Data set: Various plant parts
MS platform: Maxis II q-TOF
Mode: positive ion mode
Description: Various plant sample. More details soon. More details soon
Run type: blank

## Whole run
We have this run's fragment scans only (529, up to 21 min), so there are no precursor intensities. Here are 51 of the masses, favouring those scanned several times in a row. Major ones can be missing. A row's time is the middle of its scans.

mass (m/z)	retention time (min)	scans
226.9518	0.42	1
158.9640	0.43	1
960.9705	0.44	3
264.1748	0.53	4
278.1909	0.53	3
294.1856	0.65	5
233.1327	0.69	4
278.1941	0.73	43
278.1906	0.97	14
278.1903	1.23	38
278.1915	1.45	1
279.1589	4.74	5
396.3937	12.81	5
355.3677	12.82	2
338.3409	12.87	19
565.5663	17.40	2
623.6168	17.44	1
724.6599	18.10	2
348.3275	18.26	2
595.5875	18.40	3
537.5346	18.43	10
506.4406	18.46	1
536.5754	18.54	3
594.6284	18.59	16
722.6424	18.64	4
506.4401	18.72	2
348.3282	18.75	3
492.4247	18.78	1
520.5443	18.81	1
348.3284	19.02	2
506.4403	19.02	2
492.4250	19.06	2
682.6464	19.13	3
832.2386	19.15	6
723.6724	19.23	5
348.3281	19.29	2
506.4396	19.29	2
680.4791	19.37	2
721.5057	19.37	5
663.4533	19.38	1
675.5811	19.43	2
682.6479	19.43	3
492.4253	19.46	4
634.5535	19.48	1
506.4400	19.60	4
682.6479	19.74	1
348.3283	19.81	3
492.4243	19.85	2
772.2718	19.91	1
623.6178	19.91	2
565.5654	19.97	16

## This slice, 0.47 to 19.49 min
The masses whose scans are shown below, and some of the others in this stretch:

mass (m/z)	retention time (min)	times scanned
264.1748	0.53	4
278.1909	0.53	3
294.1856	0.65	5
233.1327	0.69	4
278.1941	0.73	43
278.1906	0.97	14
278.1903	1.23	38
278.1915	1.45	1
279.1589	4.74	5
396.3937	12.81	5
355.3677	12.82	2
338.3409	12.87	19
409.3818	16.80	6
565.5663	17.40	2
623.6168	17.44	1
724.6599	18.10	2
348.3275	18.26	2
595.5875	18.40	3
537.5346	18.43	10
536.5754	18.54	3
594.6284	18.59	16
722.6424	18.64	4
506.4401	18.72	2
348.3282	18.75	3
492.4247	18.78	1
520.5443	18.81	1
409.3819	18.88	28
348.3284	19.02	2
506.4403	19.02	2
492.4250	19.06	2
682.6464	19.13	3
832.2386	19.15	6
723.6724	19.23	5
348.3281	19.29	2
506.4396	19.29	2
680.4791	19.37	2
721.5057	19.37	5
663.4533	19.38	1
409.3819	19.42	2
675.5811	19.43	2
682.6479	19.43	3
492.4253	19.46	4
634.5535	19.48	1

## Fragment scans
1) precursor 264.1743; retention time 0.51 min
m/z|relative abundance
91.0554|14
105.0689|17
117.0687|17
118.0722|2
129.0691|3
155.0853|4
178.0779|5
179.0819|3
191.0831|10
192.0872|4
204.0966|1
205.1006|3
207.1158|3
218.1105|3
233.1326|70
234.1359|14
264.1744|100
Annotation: The ion is C19H22N+. Likely class: Dibenzocycloheptenes.
Peak assignments:
  91.0554 C7H7+ loss of C12H15N
  105.0689 C8H9+ loss of C11H13N
  117.0687 C9H9+ loss of C10H13N
  155.0853 C12H11+ loss of C7H11N
  191.0831 C15H11+ loss of C4H11N
  207.1158 C16H15+ loss of C3H7N
  233.1326 C18H17+ loss of CH5N
  264.1744 C19H22N+ precursor

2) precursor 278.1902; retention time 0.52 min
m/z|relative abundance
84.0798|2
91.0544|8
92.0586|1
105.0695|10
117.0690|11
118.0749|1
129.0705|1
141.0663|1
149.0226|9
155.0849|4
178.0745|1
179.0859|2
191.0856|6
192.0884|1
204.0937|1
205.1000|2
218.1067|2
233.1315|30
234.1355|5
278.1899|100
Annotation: The ion is C20H24N+. Likely class: Dibenzocycloheptenes.
Peak assignments:
  84.0798 C5H10N+ loss of C15H14
  91.0544 C7H7+ loss of C13H17N
  105.0695 C8H9+ loss of C12H15N
  117.0690 C9H9+ loss of C11H15N
  155.0849 C12H11+ loss of C8H13N
  179.0859 C14H11+ loss of C6H13N
  191.0856 C15H11+ loss of C5H13N
  205.1000 C16H13+ loss of C4H11N
  233.1315 C18H17+ loss of C2H7N
  278.1899 C20H24N+ precursor

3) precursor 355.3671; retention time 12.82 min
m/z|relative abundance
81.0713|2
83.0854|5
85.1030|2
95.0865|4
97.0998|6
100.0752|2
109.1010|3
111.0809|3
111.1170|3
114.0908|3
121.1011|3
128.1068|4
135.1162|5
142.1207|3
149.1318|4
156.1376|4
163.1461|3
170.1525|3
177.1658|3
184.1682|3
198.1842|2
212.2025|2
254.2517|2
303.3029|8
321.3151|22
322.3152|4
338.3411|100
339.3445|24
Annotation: Best ion formula, uncertain: C22H47N2O+. This ion alone may not settle the call.
Peak assignments:
  83.0854 C6H11+
  95.0865 C7H11+
  97.0998 C7H13+
  135.1162 C10H15+
  156.1376 C9H18NO+ loss of C13H29N
  338.3411 C22H44NO+ loss of NH3

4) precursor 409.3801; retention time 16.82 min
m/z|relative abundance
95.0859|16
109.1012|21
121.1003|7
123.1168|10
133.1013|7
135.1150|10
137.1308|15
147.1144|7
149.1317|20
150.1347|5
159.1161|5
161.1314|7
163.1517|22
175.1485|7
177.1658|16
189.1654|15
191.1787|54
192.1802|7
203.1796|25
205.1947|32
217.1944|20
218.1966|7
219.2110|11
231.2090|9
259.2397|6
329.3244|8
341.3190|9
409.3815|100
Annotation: The ion is C30H49+.
Peak assignments:
  95.0859 C7H11+
  109.1012 C8H13+
  121.1003 C9H13+
  123.1168 C9H15+
  133.1013 C10H13+
  135.1150 C10H15+
  137.1308 C10H17+
  149.1317 C11H17+
  159.1161 C12H15+
  161.1314 C12H17+
  175.1485 C13H19+
  189.1654 C14H21+
  191.1787 C14H23+
  203.1796 C15H23+
  205.1947 C15H25+
  217.1944 C16H25+ loss of C14H24
  219.2110 C16H27+ loss of C14H22
  231.2090 C17H27+ loss of C13H22
  259.2397 C19H31+ loss of C11H18
  341.3190 C25H41+ loss of C5H8
  409.3815 C30H49+ precursor

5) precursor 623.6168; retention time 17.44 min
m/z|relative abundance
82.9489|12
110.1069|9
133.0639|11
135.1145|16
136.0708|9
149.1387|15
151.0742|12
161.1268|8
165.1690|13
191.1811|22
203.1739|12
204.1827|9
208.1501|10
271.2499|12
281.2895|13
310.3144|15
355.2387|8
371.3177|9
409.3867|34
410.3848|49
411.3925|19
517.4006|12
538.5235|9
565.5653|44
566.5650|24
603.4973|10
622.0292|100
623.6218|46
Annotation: Fragments with one fitting formula: 149.1387 C5H17N4O+.

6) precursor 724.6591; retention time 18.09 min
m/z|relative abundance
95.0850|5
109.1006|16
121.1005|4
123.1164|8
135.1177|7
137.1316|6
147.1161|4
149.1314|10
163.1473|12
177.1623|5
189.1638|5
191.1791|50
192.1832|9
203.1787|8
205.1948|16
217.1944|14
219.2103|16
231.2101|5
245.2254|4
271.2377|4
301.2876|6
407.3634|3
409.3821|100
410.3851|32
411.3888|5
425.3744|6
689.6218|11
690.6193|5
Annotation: Best ion formula, uncertain: C48H86NO3+. This ion alone may not settle the call.
Peak assignments:
  95.0850 C7H11+
  109.1006 C8H13+
  121.1005 C9H13+
  123.1164 C9H15+
  135.1177 C10H15+
  137.1316 C10H17+
  149.1314 C11H17+
  163.1473 C12H19+
  177.1623 C13H21+
  189.1638 C14H21+
  191.1791 C14H23+
  203.1787 C15H23+
  205.1948 C15H25+
  217.1944 C16H25+
  219.2103 C16H27+
  231.2101 C17H27+
  301.2876 C22H37+
  409.3821 C30H49+
  425.3744 C30H49O+
  689.6218 C48H81O2+ loss of H2O + NH3
  690.6193 C47H80NO2+

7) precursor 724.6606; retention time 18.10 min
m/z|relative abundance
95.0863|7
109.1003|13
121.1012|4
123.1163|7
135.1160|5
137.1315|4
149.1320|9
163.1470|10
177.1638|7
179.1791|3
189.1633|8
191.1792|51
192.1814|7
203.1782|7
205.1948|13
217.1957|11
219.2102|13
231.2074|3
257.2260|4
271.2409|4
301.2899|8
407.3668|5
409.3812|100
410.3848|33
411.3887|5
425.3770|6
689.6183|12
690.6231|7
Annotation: The ion is C48H86NO3+. This ion alone may not settle the call.
Peak assignments:
  95.0863 C7H11+
  109.1003 C8H13+
  123.1163 C9H15+
  135.1160 C10H15+
  137.1315 C10H17+
  149.1320 C11H17+
  163.1470 C12H19+
  177.1638 C13H21+
  189.1633 C14H21+
  191.1792 C14H23+
  203.1782 C15H23+
  205.1948 C15H25+
  217.1957 C16H25+
  219.2102 C16H27+
  257.2260 C19H29+
  301.2899 C22H37+
  407.3668 C30H47+
  409.3812 C30H49+
  425.3770 C30H49O+
  689.6183 C48H81O2+ loss of H2O + NH3
  690.6231 C47H80NO2+

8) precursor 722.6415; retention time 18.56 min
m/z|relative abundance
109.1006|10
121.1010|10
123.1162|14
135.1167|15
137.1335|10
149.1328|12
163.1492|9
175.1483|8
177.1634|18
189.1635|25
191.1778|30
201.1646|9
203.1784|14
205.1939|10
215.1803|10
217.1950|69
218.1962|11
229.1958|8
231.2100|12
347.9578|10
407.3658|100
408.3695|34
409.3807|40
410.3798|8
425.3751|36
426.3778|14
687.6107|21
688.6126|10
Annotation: Formula candidates: C48H84NO3+ 0.40. Fragments with one fitting formula: 163.1492 C12H19+, 149.1328 C11H17+, 137.1335 C10H17+.

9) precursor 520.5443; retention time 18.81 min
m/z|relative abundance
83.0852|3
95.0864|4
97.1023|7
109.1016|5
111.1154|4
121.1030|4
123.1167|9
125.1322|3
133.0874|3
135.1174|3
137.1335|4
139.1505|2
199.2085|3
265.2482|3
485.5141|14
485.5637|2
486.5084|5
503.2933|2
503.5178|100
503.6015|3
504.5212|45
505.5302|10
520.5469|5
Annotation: Best ion formula, uncertain: C35H70NO+.
Peak assignments:
  95.0864 C7H11+
  97.1023 C7H13+
  109.1016 C8H13+
  111.1154 C8H15+
  123.1167 C9H15+
  503.5178 C35H67O+ loss of NH3
  520.5469 C35H70NO+ precursor

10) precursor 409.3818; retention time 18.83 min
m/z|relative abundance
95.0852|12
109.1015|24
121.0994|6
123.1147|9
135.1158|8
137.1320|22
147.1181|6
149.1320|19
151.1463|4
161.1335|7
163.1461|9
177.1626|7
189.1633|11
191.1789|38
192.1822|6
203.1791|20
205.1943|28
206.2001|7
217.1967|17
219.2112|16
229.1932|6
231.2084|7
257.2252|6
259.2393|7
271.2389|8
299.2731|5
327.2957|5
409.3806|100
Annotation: The ion is C30H49+.
Peak assignments:
  95.0852 C7H11+
  109.1015 C8H13+
  121.0994 C9H13+
  123.1147 C9H15+
  135.1158 C10H15+
  137.1320 C10H17+
  147.1181 C11H15+
  149.1320 C11H17+
  151.1463 C11H19+
  161.1335 C12H17+
  163.1461 C12H19+
  177.1626 C13H21+
  189.1633 C14H21+
  191.1789 C14H23+
  203.1791 C15H23+
  205.1943 C15H25+
  217.1967 C16H25+ loss of C14H24
  219.2112 C16H27+ loss of C14H22
  229.1932 C17H25+ loss of C13H24
  231.2084 C17H27+ loss of C13H22
  257.2252 C19H29+ loss of C11H20
  259.2393 C19H31+ loss of C11H18
  271.2389 C20H31+ loss of C10H18
  299.2731 C22H35+ loss of C8H14
  409.3806 C30H49+ precursor

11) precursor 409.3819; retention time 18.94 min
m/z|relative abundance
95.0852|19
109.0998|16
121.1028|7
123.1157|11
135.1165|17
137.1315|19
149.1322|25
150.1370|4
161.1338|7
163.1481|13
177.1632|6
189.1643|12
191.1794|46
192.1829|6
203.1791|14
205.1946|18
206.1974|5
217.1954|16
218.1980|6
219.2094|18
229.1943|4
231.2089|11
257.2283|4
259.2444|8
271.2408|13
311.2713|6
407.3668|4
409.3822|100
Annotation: The ion is C30H49+.
Peak assignments:
  95.0852 C7H11+
  109.0998 C8H13+
  121.1028 C9H13+
  123.1157 C9H15+
  135.1165 C10H15+
  137.1315 C10H17+
  149.1322 C11H17+
  161.1338 C12H17+
  163.1481 C12H19+
  177.1632 C13H21+
  189.1643 C14H21+
  191.1794 C14H23+
  203.1791 C15H23+
  205.1946 C15H25+
  217.1954 C16H25+ loss of C14H24
  219.2094 C16H27+ loss of C14H22
  229.1943 C17H25+ loss of C13H24
  231.2089 C17H27+ loss of C13H22
  257.2283 C19H29+ loss of C11H20
  259.2444 C19H31+ loss of C11H18
  271.2408 C20H31+ loss of C10H18
  311.2713 C23H35+ loss of C7H14
  409.3822 C30H49+ precursor

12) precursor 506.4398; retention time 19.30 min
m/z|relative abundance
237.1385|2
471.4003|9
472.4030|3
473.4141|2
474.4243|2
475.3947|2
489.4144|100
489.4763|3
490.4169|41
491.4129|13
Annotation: The ion is best explained as C28H60NO6+.
Peak assignments:
  471.4003 C28H55O5+ loss of H2O + NH3
  489.4144 C28H57O6+ loss of NH3

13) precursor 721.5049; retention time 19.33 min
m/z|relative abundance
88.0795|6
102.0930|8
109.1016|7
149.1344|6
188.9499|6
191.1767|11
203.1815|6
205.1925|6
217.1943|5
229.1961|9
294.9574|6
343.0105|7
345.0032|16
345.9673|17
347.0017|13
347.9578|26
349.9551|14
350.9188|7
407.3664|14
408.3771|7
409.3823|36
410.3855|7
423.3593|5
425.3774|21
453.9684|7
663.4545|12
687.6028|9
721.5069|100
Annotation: Fragments with one fitting formula: 109.1016 C8H13+, 102.0930 C5H12NO+.

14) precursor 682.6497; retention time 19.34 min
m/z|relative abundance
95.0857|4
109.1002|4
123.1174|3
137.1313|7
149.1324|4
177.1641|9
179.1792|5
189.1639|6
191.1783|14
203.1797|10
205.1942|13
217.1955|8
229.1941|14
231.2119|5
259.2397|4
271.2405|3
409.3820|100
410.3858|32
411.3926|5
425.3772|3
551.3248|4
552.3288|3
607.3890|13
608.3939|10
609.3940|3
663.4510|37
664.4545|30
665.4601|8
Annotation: Ion C46H84NO2+, likely [M+NH4]+ of C46H80O2; structure open.
Peak assignments:
  95.0857 C7H11+
  109.1002 C8H13+
  137.1313 C10H17+
  149.1324 C11H17+
  177.1641 C13H21+
  179.1792 C13H23+
  189.1639 C14H21+
  191.1783 C14H23+
  203.1797 C15H23+
  205.1942 C15H25+
  217.1955 C16H25+
  229.1941 C17H25+
  231.2119 C17H27+
  259.2397 C19H31+
  409.3820 C30H49+

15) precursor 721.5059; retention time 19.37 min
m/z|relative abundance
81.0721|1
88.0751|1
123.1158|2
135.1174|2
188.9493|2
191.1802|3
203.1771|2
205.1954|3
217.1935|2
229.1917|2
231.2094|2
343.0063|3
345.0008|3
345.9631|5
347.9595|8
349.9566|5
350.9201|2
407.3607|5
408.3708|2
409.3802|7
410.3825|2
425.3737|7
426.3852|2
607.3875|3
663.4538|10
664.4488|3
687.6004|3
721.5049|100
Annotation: Best ion formula, uncertain: C44H70N2O4P+. This ion alone may not settle the call.

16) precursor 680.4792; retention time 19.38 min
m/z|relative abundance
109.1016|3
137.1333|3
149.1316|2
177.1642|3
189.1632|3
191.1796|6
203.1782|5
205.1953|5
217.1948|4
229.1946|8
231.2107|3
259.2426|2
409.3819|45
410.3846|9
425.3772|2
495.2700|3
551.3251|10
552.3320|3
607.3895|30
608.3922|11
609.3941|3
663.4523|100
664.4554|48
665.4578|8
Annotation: Best ion formula, uncertain: C42H67NO4P+. This scan alone may not settle the call.
Peak assignments:
  191.1796 C14H23+
  203.1782 C15H23+
  205.1953 C15H25+
  229.1946 C17H25+
  409.3819 C30H49+
  551.3251 C34H48O4P+ loss of C8H19N
  607.3895 C38H56O4P+ loss of C4H11N
  663.4523 C42H64O4P+ loss of NH3

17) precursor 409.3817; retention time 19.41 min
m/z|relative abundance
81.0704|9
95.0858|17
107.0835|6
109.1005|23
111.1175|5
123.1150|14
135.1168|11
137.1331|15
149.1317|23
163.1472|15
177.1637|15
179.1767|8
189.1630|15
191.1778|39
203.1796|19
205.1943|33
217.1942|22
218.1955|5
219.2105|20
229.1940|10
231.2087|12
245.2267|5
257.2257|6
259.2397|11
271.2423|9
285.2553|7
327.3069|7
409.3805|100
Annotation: The ion is C30H49+.
Peak assignments:
  81.0704 C6H9+
  95.0858 C7H11+
  107.0835 C8H11+
  109.1005 C8H13+
  111.1175 C8H15+
  123.1150 C9H15+
  135.1168 C10H15+
  137.1331 C10H17+
  149.1317 C11H17+
  163.1472 C12H19+
  177.1637 C13H21+
  189.1630 C14H21+
  191.1778 C14H23+
  203.1796 C15H23+
  205.1943 C15H25+
  217.1942 C16H25+ loss of C14H24
  219.2105 C16H27+ loss of C14H22
  229.1940 C17H25+ loss of C13H24
  231.2087 C17H27+ loss of C13H22
  245.2267 C18H29+ loss of C12H20
  257.2257 C19H29+ loss of C11H20
  259.2397 C19H31+ loss of C11H18
  271.2423 C20H31+ loss of C10H18
  285.2553 C21H33+ loss of C9H16
  327.3069 C24H39+ loss of C6H10
  409.3805 C30H49+ precursor

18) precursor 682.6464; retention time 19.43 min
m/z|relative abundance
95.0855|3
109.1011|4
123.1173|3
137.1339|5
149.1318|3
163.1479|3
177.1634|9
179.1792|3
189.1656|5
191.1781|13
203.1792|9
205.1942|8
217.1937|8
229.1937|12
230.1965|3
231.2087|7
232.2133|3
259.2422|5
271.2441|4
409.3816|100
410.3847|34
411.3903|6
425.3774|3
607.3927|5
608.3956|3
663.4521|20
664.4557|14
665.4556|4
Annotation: Ion C46H84NO2+, likely [M+NH4]+ of C46H80O2; structure open.
Peak assignments:
  109.1011 C8H13+
  137.1339 C10H17+
  177.1634 C13H21+
  189.1656 C14H21+
  191.1781 C14H23+
  203.1792 C15H23+
  205.1942 C15H25+
  217.1937 C16H25+
  229.1937 C17H25+
  231.2087 C17H27+
  259.2422 C19H31+
  409.3816 C30H49+

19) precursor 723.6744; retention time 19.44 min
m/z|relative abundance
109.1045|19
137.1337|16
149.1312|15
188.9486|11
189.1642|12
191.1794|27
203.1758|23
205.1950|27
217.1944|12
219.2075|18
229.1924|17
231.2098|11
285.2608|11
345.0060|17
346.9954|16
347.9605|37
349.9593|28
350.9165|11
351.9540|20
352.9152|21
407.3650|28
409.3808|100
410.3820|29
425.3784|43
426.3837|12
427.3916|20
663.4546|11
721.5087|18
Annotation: Best ion formula, uncertain: C48H87N2O2+. This ion alone may not settle the call.
Peak assignments:
  137.1337 C10H17+
  149.1312 C11H17+
  189.1642 C14H21+
  191.1794 C14H23+
  203.1758 C10H23N2O2+
  205.1950 C15H25+
  217.1944 C16H25+
  219.2075 C11H27N2O2+
  231.2098 C17H27+
  425.3784 C30H49O+
  427.3916 C30H51O+

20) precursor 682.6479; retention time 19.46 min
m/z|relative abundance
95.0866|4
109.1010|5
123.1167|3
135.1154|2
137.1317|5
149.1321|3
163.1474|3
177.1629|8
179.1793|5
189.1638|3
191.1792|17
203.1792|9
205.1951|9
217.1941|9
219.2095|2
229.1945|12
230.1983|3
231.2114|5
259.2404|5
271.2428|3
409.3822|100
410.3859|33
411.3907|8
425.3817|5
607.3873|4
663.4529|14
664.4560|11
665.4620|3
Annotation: Ion C46H84NO2+, likely [M+NH4]+ of C46H80O2; structure open.
Peak assignments:
  109.1010 C8H13+
  137.1317 C10H17+
  177.1629 C13H21+
  179.1793 C13H23+
  191.1792 C14H23+
  203.1792 C15H23+
  205.1951 C15H25+
  217.1941 C16H25+
  229.1945 C17H25+
  231.2114 C17H27+
  259.2404 C19H31+
  409.3822 C30H49+
  425.3817 C30H49O+

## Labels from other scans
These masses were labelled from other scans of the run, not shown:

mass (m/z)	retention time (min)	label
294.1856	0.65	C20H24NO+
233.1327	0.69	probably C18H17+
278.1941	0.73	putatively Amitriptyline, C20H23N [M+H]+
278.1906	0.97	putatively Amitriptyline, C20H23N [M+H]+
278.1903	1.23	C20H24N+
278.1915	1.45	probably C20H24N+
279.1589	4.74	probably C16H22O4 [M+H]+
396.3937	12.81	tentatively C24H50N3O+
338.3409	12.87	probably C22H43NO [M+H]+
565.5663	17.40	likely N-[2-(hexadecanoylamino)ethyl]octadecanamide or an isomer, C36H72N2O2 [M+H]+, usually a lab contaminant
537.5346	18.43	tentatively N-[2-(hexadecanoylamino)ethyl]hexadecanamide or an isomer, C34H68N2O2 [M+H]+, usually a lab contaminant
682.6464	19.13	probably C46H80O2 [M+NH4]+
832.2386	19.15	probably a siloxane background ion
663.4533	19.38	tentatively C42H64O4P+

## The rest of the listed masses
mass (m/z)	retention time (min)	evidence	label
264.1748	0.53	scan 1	C19H22N+
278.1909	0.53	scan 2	C20H24N+
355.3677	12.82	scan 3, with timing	probably [M+NH4]+ of the molecule that gives 338.3409 (C22H43NO)
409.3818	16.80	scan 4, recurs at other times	C30H49+ (perhaps background, or a peak's tail)
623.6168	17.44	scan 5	unassigned
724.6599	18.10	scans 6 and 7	tentatively C48H86NO3+
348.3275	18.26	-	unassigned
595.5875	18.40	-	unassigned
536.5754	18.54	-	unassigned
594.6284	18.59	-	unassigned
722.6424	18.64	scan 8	unassigned
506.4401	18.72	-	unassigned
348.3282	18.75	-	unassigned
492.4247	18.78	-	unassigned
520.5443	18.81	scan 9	tentatively C35H70NO+
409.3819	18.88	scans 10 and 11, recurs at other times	C30H49+ (perhaps background, or a peak's tail)
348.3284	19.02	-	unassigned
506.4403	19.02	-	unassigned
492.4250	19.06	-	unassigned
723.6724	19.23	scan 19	tentatively C48H87N2O2+
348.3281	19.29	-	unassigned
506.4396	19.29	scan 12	C28H60NO6+
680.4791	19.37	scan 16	tentatively C42H67NO4P+
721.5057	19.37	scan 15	tentatively C44H70N2O4P+
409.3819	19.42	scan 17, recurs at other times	C30H49+ (perhaps background, or a peak's tail)
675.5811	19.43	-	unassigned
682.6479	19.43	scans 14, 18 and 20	probably C46H80O2 [M+NH4]+
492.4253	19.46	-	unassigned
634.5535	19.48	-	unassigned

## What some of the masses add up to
- At 12.87 min, 2 masses probably come from one molecule, C22H43NO: 338.3409 [M+H]+ and 355.3677 [M+NH4]+.